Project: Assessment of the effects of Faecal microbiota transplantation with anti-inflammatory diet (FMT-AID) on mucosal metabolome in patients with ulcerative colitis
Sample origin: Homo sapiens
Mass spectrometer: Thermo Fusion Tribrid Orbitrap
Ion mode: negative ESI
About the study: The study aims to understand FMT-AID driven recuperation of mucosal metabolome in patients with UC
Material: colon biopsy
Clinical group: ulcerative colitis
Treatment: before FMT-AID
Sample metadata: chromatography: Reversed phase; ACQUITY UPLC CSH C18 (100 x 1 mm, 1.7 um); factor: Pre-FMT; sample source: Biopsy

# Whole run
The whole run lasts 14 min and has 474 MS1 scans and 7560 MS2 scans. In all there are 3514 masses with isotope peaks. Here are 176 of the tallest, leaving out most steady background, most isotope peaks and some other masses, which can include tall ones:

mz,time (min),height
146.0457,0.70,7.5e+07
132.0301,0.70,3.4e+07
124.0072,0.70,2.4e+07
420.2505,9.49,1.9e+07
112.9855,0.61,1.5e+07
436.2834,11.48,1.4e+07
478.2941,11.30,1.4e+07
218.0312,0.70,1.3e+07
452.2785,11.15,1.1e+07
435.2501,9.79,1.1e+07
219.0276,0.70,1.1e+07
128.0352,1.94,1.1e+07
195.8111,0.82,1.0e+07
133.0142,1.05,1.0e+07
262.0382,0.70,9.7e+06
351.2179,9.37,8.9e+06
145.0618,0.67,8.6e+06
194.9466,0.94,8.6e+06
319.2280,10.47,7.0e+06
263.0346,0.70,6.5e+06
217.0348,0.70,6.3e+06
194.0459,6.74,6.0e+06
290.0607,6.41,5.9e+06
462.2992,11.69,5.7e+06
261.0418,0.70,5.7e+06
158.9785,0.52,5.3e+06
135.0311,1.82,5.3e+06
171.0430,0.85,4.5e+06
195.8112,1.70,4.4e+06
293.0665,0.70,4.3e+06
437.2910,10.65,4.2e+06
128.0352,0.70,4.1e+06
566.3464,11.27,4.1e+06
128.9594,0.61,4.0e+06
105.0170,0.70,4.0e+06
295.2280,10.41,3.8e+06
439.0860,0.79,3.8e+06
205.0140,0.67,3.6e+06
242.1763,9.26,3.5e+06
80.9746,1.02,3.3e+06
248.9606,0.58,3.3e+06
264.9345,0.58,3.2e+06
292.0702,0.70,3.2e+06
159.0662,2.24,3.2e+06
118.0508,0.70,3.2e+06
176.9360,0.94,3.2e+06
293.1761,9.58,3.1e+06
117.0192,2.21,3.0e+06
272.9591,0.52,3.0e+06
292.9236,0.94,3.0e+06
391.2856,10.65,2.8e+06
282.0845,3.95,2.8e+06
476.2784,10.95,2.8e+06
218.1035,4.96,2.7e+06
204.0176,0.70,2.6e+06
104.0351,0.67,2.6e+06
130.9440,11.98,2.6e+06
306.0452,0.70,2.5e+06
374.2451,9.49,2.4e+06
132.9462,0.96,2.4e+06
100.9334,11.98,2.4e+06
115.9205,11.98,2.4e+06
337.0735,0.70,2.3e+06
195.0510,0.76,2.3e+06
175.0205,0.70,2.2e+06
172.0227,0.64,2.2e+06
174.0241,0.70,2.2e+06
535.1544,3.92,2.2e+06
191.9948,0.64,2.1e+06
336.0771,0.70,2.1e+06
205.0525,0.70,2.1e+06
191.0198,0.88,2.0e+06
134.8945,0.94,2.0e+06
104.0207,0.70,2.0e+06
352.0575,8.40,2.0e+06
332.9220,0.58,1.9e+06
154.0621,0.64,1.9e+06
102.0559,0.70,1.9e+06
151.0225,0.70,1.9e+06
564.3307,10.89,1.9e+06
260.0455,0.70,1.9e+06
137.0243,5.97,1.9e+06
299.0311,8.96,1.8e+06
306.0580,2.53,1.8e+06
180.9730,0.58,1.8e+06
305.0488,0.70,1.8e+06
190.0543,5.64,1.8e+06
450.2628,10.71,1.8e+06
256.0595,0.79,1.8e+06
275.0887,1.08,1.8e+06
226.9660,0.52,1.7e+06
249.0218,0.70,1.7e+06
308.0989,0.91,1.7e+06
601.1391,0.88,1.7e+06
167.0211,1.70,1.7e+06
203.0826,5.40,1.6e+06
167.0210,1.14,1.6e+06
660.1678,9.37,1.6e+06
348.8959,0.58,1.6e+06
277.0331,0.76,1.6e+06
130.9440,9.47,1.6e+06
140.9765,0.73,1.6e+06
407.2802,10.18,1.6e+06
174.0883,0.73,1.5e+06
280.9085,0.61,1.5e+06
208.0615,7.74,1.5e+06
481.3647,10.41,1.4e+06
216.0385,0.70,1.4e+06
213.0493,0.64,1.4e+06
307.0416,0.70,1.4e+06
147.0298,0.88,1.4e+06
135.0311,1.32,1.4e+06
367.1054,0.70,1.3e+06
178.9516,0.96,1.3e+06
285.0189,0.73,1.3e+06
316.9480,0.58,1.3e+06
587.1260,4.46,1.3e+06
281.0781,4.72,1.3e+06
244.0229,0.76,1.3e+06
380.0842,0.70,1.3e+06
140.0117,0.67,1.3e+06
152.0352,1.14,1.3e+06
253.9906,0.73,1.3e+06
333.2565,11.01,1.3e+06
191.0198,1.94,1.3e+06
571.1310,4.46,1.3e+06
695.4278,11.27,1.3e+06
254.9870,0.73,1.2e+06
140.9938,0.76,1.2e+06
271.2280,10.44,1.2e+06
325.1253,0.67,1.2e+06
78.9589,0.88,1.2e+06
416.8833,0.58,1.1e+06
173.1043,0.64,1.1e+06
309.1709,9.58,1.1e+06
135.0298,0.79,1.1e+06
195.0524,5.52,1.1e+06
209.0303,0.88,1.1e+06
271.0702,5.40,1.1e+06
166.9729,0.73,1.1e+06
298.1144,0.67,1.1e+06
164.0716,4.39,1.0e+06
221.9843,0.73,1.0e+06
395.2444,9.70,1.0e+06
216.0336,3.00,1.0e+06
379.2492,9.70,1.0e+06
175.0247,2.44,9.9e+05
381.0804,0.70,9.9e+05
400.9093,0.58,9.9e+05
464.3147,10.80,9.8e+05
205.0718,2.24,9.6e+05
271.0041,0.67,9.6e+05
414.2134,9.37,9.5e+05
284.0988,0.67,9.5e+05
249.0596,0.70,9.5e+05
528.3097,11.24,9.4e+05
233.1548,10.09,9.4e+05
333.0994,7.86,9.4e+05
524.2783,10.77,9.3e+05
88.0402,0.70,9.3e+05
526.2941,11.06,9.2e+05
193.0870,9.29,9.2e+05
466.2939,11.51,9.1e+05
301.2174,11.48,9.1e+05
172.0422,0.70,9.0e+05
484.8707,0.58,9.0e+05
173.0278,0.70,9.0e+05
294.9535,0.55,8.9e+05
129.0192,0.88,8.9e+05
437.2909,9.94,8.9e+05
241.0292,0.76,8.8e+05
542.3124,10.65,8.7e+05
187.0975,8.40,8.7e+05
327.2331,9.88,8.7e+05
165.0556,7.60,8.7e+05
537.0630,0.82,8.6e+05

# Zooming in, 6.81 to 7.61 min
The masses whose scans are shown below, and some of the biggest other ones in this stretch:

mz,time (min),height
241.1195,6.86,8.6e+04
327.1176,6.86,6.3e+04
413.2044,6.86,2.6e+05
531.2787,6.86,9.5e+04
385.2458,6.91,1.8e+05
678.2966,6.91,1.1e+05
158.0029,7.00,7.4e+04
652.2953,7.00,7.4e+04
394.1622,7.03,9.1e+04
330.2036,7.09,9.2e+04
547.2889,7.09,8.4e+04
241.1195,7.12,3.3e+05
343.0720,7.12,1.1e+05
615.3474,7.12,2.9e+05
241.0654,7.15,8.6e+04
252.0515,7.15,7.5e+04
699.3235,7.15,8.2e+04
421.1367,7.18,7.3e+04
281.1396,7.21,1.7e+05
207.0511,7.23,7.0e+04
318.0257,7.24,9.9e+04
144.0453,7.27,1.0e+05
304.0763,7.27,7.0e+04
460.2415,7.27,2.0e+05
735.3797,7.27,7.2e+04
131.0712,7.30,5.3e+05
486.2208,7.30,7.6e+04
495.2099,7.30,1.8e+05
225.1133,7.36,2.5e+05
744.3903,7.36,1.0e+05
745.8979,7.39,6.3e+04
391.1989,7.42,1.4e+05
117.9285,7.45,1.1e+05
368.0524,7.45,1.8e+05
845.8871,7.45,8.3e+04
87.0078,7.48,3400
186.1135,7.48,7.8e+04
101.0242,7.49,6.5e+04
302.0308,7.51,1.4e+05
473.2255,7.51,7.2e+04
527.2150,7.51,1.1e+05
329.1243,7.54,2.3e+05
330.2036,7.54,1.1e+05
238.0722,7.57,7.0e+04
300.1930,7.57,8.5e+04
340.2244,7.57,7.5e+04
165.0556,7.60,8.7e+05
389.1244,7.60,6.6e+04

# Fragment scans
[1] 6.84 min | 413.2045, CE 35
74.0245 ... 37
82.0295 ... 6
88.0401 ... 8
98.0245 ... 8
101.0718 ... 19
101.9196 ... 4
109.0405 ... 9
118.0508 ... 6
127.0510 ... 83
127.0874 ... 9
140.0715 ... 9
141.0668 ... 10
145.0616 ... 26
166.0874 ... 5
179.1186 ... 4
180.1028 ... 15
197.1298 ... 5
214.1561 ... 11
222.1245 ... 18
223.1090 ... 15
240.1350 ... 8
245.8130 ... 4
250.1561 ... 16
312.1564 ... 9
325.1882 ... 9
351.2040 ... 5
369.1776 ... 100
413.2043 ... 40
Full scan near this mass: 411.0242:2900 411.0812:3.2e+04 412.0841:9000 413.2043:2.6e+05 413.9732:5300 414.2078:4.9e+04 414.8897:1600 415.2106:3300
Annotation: Ion C18H29N4O7-, likely [M-H]- of C18H30N4O7; structure open. (p = 0.93). Likely class: Polypeptides.
Peaks:
- 413.2043 = C18H29N4O7- (precursor)
- 369.1776 = C16H25N4O6-
- 325.1882 = C15H25N4O4-
- 312.1564 = C14H22N3O5-
- 250.1561 = C13H20N3O2-
- 240.1350 = C11H18N3O3-
- 223.1090 = C11H15N2O3-
- 222.1245 = C11H16N3O2-
- 214.1561 = C10H20N3O2-
- 197.1298 = C10H17N2O2-
- 180.1028 = C10H14NO2-
- 179.1186 = C10H15N2O-
- 166.0874 = C9H12NO2-
- 145.0616 = C5H9N2O3-
- 141.0668 = C6H9N2O2-
- 140.0715 = C7H10NO2-
- 127.0874 = C6H11N2O-
- 127.0510 = C5H7N2O2-
- 118.0508 = C4H8NO3-
- 109.0405 = C5H5N2O-
- 101.0718 = C4H9N2O-
- 98.0245 = C4H4NO2-
- 88.0401 = C3H6NO2-
- 82.0295 = C4H4NO-
- 74.0245 = C2H4NO2-

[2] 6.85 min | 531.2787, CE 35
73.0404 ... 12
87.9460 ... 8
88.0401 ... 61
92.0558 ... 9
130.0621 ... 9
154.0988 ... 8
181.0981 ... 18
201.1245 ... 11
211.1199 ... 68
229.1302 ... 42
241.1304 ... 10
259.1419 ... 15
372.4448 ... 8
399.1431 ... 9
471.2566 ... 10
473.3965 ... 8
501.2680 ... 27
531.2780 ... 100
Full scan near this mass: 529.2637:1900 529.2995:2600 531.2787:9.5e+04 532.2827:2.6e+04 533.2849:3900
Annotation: Composition C22H39N6O9-; not identified further. (p = 0.99).
Peaks:
- 531.2780 = C22H39N6O9- (precursor)
- 501.2680 = C21H37N6O8-
- 471.2566 = C20H35N6O7-
- 241.1304 = C10H17N4O3-
- 229.1302 = C9H17N4O3-
- 211.1199 = C9H15N4O2-
- 201.1245 = C9H17N2O3-
- 181.0981 = C9H13N2O2-
- 154.0988 = C7H12N3O-
- 130.0621 = C4H8N3O2-
- 88.0401 = C3H6NO2-
- 73.0404 = C2H5N2O-

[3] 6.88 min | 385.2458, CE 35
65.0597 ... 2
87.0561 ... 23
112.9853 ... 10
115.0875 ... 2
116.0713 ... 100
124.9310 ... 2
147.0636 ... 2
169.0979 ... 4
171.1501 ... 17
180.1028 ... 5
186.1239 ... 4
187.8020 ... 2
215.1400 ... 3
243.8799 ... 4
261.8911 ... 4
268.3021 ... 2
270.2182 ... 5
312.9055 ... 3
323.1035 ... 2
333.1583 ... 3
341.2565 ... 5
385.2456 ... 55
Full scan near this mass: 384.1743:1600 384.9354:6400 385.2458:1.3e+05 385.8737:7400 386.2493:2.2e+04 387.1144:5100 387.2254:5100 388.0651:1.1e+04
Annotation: Ion C18H33N4O5-, likely [M-H]- of C18H34N4O5; structure open. (p = 0.98). Likely class: Polypeptides.
Candidates for C18H34N4O5 [M-H]-, with the chance of each:
- CC(N)C(=O)NC(C(=O)NC(C(=O)NC(C(=O)O)C(C)C)C(C)C)C(C)C (in silico) (22%)
- none of these (78%)
Peaks:
- 385.2456 = C18H33N4O5- (precursor)
- 270.2182 = C14H28N3O2-
- 186.1239 = C8H16N3O2-
- 180.1028 = C10H14NO2-
- 171.1501 = C9H19N2O-
- 169.0979 = C8H13N2O2-
- 116.0713 = C5H10NO2-
- 87.0561 = C3H7N2O-

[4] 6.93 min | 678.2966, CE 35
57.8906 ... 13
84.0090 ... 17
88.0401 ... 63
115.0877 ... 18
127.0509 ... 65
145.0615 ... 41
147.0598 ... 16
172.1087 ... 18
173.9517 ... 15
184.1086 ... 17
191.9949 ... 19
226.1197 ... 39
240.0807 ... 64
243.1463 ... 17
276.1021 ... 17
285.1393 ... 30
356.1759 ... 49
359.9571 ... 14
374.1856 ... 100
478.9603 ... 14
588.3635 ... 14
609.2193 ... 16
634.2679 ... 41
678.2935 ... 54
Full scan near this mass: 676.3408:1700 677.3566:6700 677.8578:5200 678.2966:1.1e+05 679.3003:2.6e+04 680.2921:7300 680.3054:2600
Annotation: No formula scored well. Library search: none.

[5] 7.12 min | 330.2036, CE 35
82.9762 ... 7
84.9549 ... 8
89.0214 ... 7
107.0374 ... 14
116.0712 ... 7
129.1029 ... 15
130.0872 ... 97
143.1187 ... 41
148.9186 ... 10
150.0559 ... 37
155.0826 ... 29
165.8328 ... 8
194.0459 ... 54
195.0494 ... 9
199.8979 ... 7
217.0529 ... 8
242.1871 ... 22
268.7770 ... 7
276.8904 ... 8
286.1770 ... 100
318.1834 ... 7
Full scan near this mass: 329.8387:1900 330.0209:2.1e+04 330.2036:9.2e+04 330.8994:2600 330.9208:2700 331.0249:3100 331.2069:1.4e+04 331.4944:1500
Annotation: Ion C15H28N3O5-, likely [M-H]- of C15H29N3O5; structure open. (p = 0.97). Likely class: Polypeptides.
Candidates for C15H29N3O5 [M-H]-, with the chance of each:
- Val-Thr-Ile, CCC(C)C(NC(=O)C(NC(=O)C(N)C(C)C)C(C)O)C(=O)O (12%)
- Val-Thr-Leu, CC(C)CC(NC(=O)C(NC(=O)C(N)C(C)C)C(C)O)C(=O)O (7%)
- none of these (81%)
Peaks:
- 286.1770 = C13H24N3O4-
- 242.1871 = C12H24N3O2-
- 155.0826 = C7H11N2O2-
- 150.0559 = C8H8NO2-
- 143.1187 = C7H15N2O-
- 130.0872 = C6H12NO2-
- 129.1029 = C6H13N2O-
- 116.0712 = C5H10NO2-
- 107.0374 = C6H5NO-•

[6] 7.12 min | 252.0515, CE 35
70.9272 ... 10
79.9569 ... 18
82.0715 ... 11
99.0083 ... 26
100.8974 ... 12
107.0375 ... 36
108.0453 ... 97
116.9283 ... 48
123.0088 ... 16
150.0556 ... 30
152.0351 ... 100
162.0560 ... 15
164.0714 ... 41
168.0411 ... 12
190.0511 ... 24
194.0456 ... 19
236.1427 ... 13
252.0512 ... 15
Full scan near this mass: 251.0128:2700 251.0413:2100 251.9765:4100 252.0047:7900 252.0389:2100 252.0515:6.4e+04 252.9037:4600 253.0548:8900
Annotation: Ion C11H10NO6-, likely [M-H]- of C11H11NO6; structure open. (p = 0.98). Likely class: Benzene and substituted derivatives.
Candidates for C11H11NO6 [M-H]-, with the chance of each:
- 5-(3-carboxypropanoylamino)-2-hydroxybenzoic acid, O=C(O)CCC(=O)Nc1ccc(O)c(C(=O)O)c1 (48%)
- 4-(3-carboxypropanoylamino)-2-hydroxybenzoic acid, O=C(O)CCC(=O)Nc1ccc(C(=O)O)c(O)c1 (3%)
- none of these (49%)
Peaks:
- 252.0512 = C11H10NO6- (precursor)
- 194.0456 = C9H8NO4-
- 190.0511 = C10H8NO3-
- 164.0714 = C9H10NO2-
- 162.0560 = C9H8NO2-
- 152.0351 = C7H6NO3-
- 150.0556 = C8H8NO2-
- 108.0453 = C6H6NO-
- 107.0375 = C6H5NO-•
- 99.0083 = C4H3O3-

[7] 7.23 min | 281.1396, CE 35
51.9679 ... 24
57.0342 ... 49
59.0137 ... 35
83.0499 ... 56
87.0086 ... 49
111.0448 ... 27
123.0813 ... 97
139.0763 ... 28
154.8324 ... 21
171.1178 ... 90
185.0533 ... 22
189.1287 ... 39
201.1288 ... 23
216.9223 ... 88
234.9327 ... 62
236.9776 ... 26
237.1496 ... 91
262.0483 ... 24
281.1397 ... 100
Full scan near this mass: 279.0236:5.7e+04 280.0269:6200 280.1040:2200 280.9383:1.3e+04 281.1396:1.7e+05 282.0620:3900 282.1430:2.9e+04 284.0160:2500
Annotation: Ion C15H21O5-, likely [M-H]- of C15H22O5; structure open. (p = 0.91). Likely class: Prenol lipids.
Candidates for C15H22O5 [M-H]-, with the chance of each:
- CC(C=CC1(O)C2(C)COC1(C)CC(O)C2)=CC(=O)O (43%)
- CC(C=CC1CC2(CO2)CC(CC(=O)O)O1)=CCCO (9%)
- none of these (48%)
Peaks:
- 281.1397 = C15H21O5- (precursor)
- 237.1496 = C14H21O3-
- 201.1288 = C14H17O-
- 189.1287 = C13H17O-
- 171.1178 = C13H15-
- 139.0763 = C8H11O2-
- 123.0813 = C8H11O-
- 111.0448 = C6H7O2-
- 87.0086 = C3H3O3-
- 83.0499 = C5H7O-
- 59.0137 = C2H3O2-
- 57.0342 = C3H5O-

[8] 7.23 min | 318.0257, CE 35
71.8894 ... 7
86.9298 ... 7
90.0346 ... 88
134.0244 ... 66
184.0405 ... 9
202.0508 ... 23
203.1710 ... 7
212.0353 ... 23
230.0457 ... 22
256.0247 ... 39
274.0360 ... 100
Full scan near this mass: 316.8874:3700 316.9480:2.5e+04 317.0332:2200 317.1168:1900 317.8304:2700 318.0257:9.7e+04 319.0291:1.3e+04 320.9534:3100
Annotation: Ion C14H8NO8-, likely [M-H]- of C14H9NO8; structure open. (p = 0.98).
Peaks:
- 274.0360 = C13H8NO6-
- 230.0457 = C12H8NO4-
- 202.0508 = C11H8NO3-
- 184.0405 = C11H6NO2-
- 134.0244 = C7H4NO2-
- 90.0346 = C6H4N-

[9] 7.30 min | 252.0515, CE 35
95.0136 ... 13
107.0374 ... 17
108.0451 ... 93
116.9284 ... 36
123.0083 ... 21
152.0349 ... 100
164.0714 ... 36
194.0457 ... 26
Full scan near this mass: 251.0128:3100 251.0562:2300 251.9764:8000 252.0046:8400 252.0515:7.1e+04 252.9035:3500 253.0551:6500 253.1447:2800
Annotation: Ion C11H10NO6-, likely [M-H]- of C11H11NO6; structure open. (p = 0.99). Likely class: Benzene and substituted derivatives.
Candidates for C11H11NO6 [M-H]-, with the chance of each:
- 5-(3-carboxypropanoylamino)-2-hydroxybenzoic acid, O=C(O)CCC(=O)Nc1ccc(O)c(C(=O)O)c1 (48%)
- 4-(3-carboxypropanoylamino)-2-hydroxybenzoic acid, O=C(O)CCC(=O)Nc1ccc(C(=O)O)c(O)c1 (3%)
- none of these (49%)
Peaks:
- 194.0457 = C9H8NO4-
- 164.0714 = C9H10NO2-
- 152.0349 = C7H6NO3-
- 108.0451 = C6H6NO-
- 107.0374 = C6H5NO-•
- 95.0136 = C5H3O2-

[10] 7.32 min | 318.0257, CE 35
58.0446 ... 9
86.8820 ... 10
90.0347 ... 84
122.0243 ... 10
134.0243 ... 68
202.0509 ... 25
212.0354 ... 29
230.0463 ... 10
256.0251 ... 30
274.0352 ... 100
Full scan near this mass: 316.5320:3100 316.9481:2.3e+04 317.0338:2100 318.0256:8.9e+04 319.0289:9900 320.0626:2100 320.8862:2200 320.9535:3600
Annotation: Ion C14H8NO8-, likely [M-H]- of C14H9NO8; structure open. (p = 0.98).
Peaks:
- 274.0352 = C13H8NO6-
- 230.0463 = C12H8NO4-
- 202.0509 = C11H8NO3-
- 134.0243 = C7H4NO2-
- 122.0243 = C6H4NO2-
- 90.0347 = C6H4N-

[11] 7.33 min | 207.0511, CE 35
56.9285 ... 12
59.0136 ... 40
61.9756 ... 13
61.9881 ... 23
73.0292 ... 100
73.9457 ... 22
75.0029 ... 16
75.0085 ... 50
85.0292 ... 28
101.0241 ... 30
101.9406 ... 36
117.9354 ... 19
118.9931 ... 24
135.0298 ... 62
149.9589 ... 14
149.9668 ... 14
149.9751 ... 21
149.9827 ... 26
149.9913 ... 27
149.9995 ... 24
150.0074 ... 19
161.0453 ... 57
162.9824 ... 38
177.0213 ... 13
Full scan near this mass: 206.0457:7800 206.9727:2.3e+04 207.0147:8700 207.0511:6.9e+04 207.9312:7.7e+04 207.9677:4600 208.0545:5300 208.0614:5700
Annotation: Composition C7H11O7-; not identified further. (p = 0.99).
Peaks:
- 161.0453 = C6H9O5-
- 135.0298 = C4H7O5-
- 101.0241 = C4H5O3-
- 85.0292 = C4H5O2-
- 75.0085 = C2H3O3-
- 73.0292 = C3H5O2-
- 59.0136 = C2H3O2-

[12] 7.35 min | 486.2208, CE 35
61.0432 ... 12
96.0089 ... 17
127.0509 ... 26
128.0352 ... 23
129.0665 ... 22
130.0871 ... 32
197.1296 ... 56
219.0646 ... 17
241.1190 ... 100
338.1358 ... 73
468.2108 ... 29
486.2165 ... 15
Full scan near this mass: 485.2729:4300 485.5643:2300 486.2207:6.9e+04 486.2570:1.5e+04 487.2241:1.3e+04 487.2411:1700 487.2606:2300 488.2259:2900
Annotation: Ion C20H32N5O9-, likely [M-H]- of C20H33N5O9; structure open. (p = 0.98).
Peaks:
- 486.2165 = C20H32N5O9- (precursor)
- 338.1358 = C15H20N3O6-
- 241.1190 = C11H17N2O4-
- 219.0646 = C10H9N3O3-•
- 197.1296 = C10H17N2O2-
- 130.0871 = C6H12NO2-
- 129.0665 = C5H9N2O2-
- 128.0352 = C5H6NO3-
- 127.0509 = C5H7N2O2-
- 96.0089 = C4H2NO2-

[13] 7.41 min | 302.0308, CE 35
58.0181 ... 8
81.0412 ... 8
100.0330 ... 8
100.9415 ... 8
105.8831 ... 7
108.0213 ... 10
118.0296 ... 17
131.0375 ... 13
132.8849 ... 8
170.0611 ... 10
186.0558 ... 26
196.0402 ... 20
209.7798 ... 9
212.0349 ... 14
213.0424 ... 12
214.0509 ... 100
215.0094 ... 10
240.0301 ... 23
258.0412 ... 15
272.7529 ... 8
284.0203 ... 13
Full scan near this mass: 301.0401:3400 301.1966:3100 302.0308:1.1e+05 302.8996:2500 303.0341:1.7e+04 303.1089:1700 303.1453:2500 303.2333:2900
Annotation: Ion C14H8NO7-, likely [M-H]- of C14H9NO7; structure open. (p = 0.96).
Peaks:
- 258.0412 = C13H8NO5-
- 214.0509 = C12H8NO3-
- 213.0424 = C12H7NO3-•
- 186.0558 = C11H8NO2-
- 170.0611 = C11H8NO-
- 131.0375 = C8H5NO-•
- 118.0296 = C7H4NO-

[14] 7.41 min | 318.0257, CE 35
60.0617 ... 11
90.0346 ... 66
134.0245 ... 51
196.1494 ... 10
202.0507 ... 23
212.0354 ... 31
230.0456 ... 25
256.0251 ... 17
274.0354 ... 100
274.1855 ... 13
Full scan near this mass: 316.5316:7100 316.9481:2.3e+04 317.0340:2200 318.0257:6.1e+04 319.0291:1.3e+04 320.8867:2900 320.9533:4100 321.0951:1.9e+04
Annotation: Ion C14H8NO8-, likely [M-H]- of C14H9NO8; structure open. (p = 0.98).
Peaks:
- 274.0354 = C13H8NO6-
- 230.0456 = C12H8NO4-
- 202.0507 = C11H8NO3-
- 134.0245 = C7H4NO2-
- 90.0346 = C6H4N-

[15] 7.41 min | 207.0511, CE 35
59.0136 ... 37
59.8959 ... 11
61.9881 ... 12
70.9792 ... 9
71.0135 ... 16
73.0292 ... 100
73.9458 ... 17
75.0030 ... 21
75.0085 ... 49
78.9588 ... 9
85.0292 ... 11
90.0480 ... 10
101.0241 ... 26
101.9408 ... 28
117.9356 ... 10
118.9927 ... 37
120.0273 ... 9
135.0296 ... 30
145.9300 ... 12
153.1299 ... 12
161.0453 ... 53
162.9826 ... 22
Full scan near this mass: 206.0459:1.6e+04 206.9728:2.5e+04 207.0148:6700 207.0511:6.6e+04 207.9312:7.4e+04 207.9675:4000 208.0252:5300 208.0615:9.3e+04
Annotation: Composition C7H11O7-; not identified further. (p = 0.99).
Peaks:
- 161.0453 = C6H9O5-
- 135.0296 = C4H7O5-
- 101.0241 = C4H5O3-
- 85.0292 = C4H5O2-
- 75.0085 = C2H3O3-
- 73.0292 = C3H5O2-
- 71.0135 = C3H3O2-
- 59.0136 = C2H3O2-

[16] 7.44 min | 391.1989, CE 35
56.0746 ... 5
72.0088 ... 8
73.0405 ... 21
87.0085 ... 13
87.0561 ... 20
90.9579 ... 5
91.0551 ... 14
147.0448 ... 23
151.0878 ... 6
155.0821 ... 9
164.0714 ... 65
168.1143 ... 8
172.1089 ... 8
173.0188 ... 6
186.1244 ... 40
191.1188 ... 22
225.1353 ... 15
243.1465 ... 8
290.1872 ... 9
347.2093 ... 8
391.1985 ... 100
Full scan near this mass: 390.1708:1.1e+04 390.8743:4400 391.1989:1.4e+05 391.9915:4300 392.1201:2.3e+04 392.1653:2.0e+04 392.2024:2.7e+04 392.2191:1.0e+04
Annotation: Ion C19H27N4O5-, likely [M-H]- of C19H28N4O5; structure open. (p = 0.99).
Candidates for C19H28N4O5 [M-H]-, with the chance of each:
- CC(NC(=O)C(NC(=O)CN)C(C)C)C(=O)NC(Cc1ccccc1)C(=O)O (in silico) (17%)
- none of these (83%)
Peaks:
- 391.1985 = C19H27N4O5- (precursor)
- 290.1872 = C16H24N3O2-
- 243.1465 = C10H19N4O3-
- 225.1353 = C10H17N4O2-
- 191.1188 = C11H15N2O-
- 186.1244 = C8H16N3O2-
- 172.1089 = C7H14N3O2-
- 168.1143 = C8H14N3O-
- 164.0714 = C9H10NO2-
- 155.0821 = C7H11N2O2-
- 151.0878 = C8H11N2O-
- 147.0448 = C9H7O2-
- 91.0551 = C7H7-
- 87.0561 = C3H7N2O-
- 87.0085 = C3H3O3-
- 73.0405 = C2H5N2O-
- 72.0088 = C2H2NO2-

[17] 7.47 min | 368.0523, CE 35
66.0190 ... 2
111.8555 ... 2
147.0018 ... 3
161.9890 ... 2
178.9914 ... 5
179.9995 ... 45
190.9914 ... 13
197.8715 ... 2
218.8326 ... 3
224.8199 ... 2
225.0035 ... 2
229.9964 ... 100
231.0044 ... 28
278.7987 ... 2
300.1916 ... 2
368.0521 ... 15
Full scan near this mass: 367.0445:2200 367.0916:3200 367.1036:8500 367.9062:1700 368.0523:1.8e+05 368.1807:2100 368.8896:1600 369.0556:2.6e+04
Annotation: Ion C15H12F2N3O4S-, likely [M-H]- of C15H13F2N3O4S; structure open. (p = 0.96). Likely class: Benzimidazoles.
Candidates for C15H13F2N3O4S [M-H]-, with the chance of each:
- COc1c(CS(=O)c2nc3ccc(OC(F)F)cc3[nH]2)[nH]ccc1=O (24%)
- COc1ccnc(CS(=O)c2nc3ccc(OC(F)F)cc3[nH]2)c1O (in silico) (4%)
- none of these (72%)
Peaks:
- 368.0521 = C15H12F2N3O4S- (precursor)
- 231.0044 = C8H5F2N2O2S-
- 229.9964 = C8H4F2N2O2S-•
- 179.9995 = C7H4N2O2S-•

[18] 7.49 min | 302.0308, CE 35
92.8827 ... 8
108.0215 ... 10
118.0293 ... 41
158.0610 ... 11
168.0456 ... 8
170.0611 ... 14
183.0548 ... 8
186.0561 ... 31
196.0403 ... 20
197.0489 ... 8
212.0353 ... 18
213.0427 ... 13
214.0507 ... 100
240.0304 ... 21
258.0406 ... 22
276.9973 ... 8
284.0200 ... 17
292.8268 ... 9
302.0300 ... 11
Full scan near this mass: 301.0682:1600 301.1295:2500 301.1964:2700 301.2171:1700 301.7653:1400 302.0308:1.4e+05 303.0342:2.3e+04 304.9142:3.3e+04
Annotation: Ion C14H8NO7-, likely [M-H]- of C14H9NO7; structure open. (p = 0.98).
Peaks:
- 302.0300 = C14H8NO7- (precursor)
- 258.0406 = C13H8NO5-
- 214.0507 = C12H8NO3-
- 213.0427 = C12H7NO3-•
- 186.0561 = C11H8NO2-
- 170.0611 = C11H8NO-
- 168.0456 = C11H6NO-
- 118.0293 = C7H4NO-

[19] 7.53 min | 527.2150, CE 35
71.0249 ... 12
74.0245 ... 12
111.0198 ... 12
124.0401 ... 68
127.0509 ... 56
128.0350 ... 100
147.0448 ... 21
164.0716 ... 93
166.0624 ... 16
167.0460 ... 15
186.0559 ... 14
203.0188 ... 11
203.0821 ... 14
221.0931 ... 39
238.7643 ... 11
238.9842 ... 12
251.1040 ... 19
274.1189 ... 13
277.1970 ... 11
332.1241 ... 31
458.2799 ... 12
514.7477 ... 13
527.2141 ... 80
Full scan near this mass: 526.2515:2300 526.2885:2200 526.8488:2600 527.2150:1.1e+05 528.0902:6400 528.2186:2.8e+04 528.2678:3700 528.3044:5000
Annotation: Ion C26H31N4O8-, likely [M-H]- of C26H32N4O8; structure open. (p = 0.96). Likely class: Polypeptides.
Candidates for C26H32N4O8 [M-H]-, with the chance of each:
- NC(Cc1ccccc1)C(=O)NC(CCC(=O)O)C(=O)NC(CO)C(=O)NC(Cc1ccccc1)C(=O)O (in silico) (18%)
- none of these (82%)
Peaks:
- 527.2141 = C26H31N4O8- (precursor)
- 332.1241 = C16H18N3O5-
- 274.1189 = C14H16N3O3-
- 251.1040 = C12H15N2O4-
- 221.0931 = C11H13N2O3-
- 203.0821 = C11H11N2O2-
- 203.0188 = C7H7O7-
- 186.0559 = C11H8NO2-
- 167.0460 = C7H7N2O3-
- 166.0624 = C7H8N3O2-
- 164.0716 = C9H10NO2-
- 147.0448 = C9H7O2-
- 128.0350 = C5H6NO3-
- 127.0509 = C5H7N2O2-
- 124.0401 = C6H6NO2-
- 111.0198 = C4H3N2O2-
- 74.0245 = C2H4NO2-
- 71.0249 = C2H3N2O-

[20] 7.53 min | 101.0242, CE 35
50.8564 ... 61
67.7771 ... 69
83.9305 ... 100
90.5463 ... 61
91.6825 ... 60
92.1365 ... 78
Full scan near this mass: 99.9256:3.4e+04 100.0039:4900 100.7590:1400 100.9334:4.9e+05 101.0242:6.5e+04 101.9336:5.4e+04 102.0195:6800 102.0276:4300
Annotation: Composition C4H5O3-; not identified further. Possibly formed in the source. Some main peaks are unassigned, so the spectrum may be mixed. The spectrum may be mixed.

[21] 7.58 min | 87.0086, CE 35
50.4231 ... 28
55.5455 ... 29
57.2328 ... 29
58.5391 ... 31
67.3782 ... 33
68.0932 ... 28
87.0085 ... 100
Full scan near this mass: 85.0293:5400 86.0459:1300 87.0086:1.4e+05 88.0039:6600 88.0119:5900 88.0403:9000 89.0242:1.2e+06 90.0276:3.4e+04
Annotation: Ion formula probably C3H3O3-. A better scan would help confirm this. Some main peaks are unassigned, so the spectrum may be mixed.

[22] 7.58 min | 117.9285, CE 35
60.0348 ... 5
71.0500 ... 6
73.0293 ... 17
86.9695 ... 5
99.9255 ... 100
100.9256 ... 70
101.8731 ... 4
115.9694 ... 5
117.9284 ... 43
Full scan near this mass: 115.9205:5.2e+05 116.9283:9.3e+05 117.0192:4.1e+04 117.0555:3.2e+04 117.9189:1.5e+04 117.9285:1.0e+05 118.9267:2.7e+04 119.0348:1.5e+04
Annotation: Reads as inorganic or metal-containing ion. (p = 0.80)

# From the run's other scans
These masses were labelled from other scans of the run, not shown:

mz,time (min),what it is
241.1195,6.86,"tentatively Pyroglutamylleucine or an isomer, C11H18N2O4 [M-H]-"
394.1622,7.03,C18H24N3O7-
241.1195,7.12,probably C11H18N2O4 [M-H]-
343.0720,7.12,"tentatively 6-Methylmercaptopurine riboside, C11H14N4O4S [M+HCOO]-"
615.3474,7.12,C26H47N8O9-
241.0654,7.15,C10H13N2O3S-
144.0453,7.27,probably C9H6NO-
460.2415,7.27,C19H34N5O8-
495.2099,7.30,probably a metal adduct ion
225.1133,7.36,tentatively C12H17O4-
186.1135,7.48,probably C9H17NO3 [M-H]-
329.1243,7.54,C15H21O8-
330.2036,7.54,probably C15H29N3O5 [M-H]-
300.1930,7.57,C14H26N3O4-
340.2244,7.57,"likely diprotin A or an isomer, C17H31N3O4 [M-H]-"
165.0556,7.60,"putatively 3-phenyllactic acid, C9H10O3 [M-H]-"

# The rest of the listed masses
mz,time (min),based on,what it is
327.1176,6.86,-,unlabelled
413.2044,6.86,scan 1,probably C18H30N4O7 [M-H]-
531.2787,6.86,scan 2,C22H39N6O9-
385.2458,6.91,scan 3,probably C18H34N4O5 [M-H]-
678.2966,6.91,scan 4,unlabelled
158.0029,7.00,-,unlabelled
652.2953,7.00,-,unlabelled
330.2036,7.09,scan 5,probably C15H29N3O5 [M-H]-
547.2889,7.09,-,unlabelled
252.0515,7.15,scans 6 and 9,probably C11H11NO6 [M-H]-
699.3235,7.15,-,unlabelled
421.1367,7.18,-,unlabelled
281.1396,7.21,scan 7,probably C15H22O5 [M-H]-
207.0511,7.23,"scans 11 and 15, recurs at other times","C7H11O7- (perhaps background, or a peak's tail)"
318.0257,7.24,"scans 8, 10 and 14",probably C14H9NO8 [M-H]-
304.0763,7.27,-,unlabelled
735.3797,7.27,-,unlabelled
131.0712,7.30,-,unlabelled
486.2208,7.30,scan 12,probably C20H33N5O9 [M-H]-
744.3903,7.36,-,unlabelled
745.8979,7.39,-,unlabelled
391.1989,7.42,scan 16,probably C19H28N4O5 [M-H]-
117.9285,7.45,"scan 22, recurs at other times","probably an inorganic or metal-containing ion (perhaps background, or a peak's tail)"
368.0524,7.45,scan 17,probably C15H13F2N3O4S [M-H]-
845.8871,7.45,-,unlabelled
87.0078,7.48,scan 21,tentatively C3H3O3- (the spectrum may be mixed)
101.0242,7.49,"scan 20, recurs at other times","probably C4H5O3- (the spectrum may be mixed) (perhaps background, or a peak's tail)"
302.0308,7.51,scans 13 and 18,probably C14H9NO7 [M-H]-
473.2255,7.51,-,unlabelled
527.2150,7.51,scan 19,probably C26H32N4O8 [M-H]-
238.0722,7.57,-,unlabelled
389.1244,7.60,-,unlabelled